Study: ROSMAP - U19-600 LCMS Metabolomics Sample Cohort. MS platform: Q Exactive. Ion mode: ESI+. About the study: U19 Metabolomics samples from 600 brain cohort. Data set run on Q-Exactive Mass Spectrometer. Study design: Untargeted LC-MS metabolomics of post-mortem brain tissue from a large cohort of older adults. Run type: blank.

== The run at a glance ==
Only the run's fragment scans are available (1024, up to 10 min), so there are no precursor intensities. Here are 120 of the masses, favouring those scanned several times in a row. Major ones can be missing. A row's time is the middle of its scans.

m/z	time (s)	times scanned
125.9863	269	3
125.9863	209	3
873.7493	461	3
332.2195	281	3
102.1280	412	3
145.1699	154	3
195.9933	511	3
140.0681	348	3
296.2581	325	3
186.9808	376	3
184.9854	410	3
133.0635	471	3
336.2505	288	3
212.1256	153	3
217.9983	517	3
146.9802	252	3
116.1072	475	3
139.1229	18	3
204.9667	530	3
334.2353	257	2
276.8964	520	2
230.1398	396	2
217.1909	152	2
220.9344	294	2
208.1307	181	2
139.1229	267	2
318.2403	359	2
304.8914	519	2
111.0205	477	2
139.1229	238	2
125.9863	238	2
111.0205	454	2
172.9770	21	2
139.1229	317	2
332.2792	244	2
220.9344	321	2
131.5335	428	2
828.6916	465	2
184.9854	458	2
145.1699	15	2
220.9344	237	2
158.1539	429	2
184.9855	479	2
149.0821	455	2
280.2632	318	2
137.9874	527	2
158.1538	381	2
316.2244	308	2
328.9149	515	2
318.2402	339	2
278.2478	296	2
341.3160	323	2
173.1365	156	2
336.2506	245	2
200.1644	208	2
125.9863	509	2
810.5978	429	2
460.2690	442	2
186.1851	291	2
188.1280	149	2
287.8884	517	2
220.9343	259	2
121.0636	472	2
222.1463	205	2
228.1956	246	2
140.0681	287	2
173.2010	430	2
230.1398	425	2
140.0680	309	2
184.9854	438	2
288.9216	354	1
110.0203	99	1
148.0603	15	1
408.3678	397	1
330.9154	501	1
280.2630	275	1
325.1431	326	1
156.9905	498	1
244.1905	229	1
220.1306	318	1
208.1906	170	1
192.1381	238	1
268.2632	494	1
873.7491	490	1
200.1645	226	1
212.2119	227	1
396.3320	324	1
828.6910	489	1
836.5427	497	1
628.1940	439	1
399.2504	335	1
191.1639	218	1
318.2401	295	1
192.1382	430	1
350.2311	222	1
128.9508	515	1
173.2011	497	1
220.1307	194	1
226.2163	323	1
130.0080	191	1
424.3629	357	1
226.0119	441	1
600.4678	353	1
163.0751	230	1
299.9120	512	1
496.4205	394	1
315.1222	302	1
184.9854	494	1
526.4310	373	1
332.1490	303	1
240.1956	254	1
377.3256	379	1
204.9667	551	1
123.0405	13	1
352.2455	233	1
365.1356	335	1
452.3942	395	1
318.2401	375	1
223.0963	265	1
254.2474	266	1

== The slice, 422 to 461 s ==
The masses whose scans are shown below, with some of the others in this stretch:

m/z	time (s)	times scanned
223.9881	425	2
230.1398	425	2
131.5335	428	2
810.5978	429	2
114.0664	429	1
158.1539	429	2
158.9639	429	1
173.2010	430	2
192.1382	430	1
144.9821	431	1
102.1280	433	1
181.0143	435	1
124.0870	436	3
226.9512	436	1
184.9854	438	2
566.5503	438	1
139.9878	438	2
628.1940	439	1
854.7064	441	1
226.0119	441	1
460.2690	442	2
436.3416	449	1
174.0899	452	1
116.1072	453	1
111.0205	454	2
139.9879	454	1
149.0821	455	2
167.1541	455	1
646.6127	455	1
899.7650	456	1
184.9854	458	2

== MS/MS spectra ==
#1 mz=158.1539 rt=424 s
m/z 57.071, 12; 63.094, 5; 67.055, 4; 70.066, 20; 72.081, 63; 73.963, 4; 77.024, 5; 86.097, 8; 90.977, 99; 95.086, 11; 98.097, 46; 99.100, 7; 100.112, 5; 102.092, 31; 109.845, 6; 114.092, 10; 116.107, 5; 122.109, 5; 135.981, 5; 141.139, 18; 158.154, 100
Ion C9H20NO+, likely [M+H]+ of C9H19NO; structure open.
Assigned peaks:
  158.154 C9H20NO+ (precursor)
  116.107 C6H14NO+ (loss of C3H6)
  114.092 C6H12NO+ (loss of C3H8)
  102.092 C5H12NO+ (loss of C4H8)
  100.112 C6H14N+ (loss of C3H6O)
  98.097 C6H12N+ (loss of C3H8O)
  95.086 C7H11+
  86.097 C5H12N+ (loss of C4H8O)
  72.081 C4H10N+ (loss of C5H10O)
  70.066 C4H8N+ (loss of C5H12O)
  67.055 C5H7+
  57.071 C4H9+ (loss of C5H11NO)

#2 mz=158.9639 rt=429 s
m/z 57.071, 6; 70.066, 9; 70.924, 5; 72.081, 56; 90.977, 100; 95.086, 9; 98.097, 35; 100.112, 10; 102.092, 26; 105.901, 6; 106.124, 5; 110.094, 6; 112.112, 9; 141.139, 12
Likely salt cluster ion. This scan alone may not settle the call.

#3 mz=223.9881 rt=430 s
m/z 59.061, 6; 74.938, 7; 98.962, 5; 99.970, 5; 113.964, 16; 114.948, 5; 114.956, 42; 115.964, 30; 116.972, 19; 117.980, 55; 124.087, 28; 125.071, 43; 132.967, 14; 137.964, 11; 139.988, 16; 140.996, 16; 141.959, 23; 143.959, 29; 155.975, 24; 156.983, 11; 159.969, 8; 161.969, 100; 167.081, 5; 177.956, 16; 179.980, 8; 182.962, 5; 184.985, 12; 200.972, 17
Likely inorganic or metal-containing ion.

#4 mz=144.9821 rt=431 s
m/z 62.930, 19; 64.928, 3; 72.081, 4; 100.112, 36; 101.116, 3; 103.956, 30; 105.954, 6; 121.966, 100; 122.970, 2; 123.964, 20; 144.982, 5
Likely inorganic or metal-containing ion.

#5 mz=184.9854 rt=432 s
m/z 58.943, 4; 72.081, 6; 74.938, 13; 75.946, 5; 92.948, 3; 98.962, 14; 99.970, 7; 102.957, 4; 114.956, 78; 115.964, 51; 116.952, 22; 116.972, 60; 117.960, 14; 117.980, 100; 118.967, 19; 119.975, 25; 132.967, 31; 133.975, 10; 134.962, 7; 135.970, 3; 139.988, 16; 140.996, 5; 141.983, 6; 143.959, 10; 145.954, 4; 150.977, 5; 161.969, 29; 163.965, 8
Likely inorganic or metal-containing ion. This scan alone may not settle the call.

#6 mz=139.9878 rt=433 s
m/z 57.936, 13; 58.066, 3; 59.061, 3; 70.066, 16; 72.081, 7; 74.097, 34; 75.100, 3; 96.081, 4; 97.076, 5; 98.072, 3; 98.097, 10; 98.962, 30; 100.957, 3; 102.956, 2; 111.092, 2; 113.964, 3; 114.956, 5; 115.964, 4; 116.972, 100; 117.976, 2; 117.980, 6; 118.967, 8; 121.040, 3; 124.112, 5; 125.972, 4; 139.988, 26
Likely inorganic or metal-containing ion.

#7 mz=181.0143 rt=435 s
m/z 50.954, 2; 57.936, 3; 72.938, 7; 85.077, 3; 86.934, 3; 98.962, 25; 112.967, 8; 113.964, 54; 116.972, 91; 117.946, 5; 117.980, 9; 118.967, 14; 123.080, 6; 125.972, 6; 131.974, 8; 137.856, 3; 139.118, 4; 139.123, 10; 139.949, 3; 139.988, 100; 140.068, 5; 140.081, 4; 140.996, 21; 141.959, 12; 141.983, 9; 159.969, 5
Likely inorganic or metal-containing ion.

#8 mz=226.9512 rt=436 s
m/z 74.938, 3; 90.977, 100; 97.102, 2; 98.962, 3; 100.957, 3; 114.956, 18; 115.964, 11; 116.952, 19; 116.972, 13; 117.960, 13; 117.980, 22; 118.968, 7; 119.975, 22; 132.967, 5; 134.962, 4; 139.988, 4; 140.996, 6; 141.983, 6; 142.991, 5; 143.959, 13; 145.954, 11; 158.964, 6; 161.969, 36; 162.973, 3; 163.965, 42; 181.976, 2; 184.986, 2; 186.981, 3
Likely salt cluster ion.

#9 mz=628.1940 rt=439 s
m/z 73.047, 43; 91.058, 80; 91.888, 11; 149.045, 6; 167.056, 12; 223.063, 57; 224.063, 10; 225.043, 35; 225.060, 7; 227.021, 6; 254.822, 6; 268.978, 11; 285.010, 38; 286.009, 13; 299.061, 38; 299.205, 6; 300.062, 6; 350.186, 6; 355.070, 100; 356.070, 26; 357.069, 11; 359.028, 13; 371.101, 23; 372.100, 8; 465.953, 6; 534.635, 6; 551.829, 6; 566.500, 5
Likely siloxane background ion.

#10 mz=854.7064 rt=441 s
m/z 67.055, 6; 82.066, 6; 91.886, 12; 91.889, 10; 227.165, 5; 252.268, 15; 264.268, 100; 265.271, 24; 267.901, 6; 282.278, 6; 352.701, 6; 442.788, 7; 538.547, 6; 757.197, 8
Unassigned.

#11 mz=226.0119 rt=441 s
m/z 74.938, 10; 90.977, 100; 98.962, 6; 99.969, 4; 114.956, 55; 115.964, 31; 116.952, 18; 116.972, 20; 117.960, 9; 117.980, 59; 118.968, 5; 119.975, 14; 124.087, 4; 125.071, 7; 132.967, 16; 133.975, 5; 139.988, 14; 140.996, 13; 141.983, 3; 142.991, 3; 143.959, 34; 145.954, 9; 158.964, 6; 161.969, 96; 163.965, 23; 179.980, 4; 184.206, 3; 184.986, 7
Likely inorganic or metal-containing ion.

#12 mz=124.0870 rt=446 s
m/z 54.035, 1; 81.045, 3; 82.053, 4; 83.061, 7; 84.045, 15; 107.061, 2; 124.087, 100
Ion formula C6H10N3+; adduct and structure open.
Assigned peaks:
  124.087 C6H10N3+ (precursor)
  107.061 C6H7N2+ (loss of NH3)
  83.061 C4H7N2+ (loss of C2H3N)
  81.045 C4H5N2+ (loss of C2H5N)
  54.035 C3H4N+ (loss of C3H6N2)

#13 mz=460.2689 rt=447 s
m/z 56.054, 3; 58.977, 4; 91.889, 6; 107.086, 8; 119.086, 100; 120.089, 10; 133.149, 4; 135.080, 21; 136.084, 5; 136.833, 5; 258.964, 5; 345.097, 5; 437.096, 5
Tentative composition C26H38NO6+. This scan alone may not settle the call.
Assigned peaks:
  135.080 C9H11O+
  119.086 C9H11+
  107.086 C8H11+

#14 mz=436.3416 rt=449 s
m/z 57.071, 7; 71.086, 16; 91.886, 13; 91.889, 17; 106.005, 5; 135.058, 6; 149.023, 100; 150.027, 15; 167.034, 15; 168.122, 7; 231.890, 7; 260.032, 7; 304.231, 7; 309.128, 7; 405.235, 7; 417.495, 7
Ion formula C26H46NO4+; adduct and structure open. This scan alone may not settle the call.
Candidates for C26H42O4 [M+NH4]+, with the chance of each:
  Dinonyl phthalate, CCCCCCCCCOC(=O)c1ccccc1C(=O)OCCCCCCCCC 0.11
  Octyl decyl phthalate, CCCCCCCCCCOC(=O)c1ccccc1C(=O)OCCCCCCCC 0.04
  2-octadecoxycarbonylbenzoic acid, CCCCCCCCCCCCCCCCCCOC(=O)c1ccccc1C(=O)O 0.04
  other 0.81
Assigned peaks:
  167.034 C8H7O4+
  149.023 C8H5O3+
  71.086 C5H11+
  57.071 C4H9+

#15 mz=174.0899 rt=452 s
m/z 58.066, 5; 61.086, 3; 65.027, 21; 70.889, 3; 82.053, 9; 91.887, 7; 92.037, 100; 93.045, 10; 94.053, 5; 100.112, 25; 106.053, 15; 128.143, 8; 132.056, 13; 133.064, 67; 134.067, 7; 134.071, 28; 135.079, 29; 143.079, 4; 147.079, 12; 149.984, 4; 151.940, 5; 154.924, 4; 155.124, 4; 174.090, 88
Neutral losses: HCN to 147.079.

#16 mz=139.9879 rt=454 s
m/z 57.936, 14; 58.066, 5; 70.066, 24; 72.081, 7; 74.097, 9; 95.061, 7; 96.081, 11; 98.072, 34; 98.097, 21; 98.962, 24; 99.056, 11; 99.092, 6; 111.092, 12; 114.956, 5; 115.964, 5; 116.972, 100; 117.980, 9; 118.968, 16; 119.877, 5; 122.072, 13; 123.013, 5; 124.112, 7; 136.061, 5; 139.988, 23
Likely inorganic or metal-containing ion. This scan alone may not settle the call.

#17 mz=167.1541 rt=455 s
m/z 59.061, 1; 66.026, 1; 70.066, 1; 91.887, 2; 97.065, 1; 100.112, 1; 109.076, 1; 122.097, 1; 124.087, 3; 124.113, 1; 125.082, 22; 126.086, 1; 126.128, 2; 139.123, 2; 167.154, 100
Tentative composition C10H19N2+. This scan alone may not settle the call.

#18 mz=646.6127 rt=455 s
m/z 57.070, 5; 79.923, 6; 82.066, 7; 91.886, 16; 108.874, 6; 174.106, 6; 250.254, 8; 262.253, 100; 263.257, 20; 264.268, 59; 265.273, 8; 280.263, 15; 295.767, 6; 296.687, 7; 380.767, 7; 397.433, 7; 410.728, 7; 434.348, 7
Ion C42H80NO3+, likely [M+H]+ of C42H79NO3; structure open. This scan alone may not settle the call.
Assigned peaks:
  280.263 C18H34NO+
  264.268 C18H34N+
  262.253 C18H32N+
  250.254 C17H32N+
  82.066 C5H8N+
  57.070 C4H9+

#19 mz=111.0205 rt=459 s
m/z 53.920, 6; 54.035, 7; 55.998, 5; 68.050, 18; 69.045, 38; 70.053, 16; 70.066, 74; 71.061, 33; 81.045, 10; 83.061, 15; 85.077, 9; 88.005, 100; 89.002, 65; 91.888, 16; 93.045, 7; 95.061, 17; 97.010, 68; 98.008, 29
Unassigned.

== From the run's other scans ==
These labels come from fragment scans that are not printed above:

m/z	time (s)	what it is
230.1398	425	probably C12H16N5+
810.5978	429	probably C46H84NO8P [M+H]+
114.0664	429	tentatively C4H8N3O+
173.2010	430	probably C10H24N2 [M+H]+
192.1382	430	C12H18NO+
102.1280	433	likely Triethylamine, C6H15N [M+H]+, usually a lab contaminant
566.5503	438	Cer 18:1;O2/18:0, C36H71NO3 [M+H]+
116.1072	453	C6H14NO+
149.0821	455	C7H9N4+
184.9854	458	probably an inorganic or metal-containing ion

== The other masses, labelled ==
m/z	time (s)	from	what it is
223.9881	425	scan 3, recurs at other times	probably an inorganic or metal-containing ion (perhaps background, or a peak's tail)
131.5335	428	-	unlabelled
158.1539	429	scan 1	probably C9H19NO [M+H]+
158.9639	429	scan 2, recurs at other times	probably a salt cluster ion (perhaps background, or a peak's tail)
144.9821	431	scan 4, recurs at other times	probably an inorganic or metal-containing ion (perhaps background, or a peak's tail)
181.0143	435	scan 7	probably an inorganic or metal-containing ion
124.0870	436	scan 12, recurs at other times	C6H10N3+ (perhaps background, or a peak's tail)
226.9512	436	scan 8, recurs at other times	probably a salt cluster ion (perhaps background, or a peak's tail)
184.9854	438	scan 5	probably an inorganic or metal-containing ion
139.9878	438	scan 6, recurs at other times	probably an inorganic or metal-containing ion (perhaps background, or a peak's tail)
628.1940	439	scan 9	probably a siloxane background ion
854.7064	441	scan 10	unlabelled
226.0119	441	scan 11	probably an inorganic or metal-containing ion
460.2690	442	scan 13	tentatively C26H38NO6+
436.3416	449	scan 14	probably C26H46NO4+
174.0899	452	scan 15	unlabelled
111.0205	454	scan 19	unlabelled
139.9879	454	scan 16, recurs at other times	probably an inorganic or metal-containing ion (perhaps background, or a peak's tail)
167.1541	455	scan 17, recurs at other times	tentatively C10H19N2+ (perhaps background, or a peak's tail)
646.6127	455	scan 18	probably C42H79NO3 [M+H]+
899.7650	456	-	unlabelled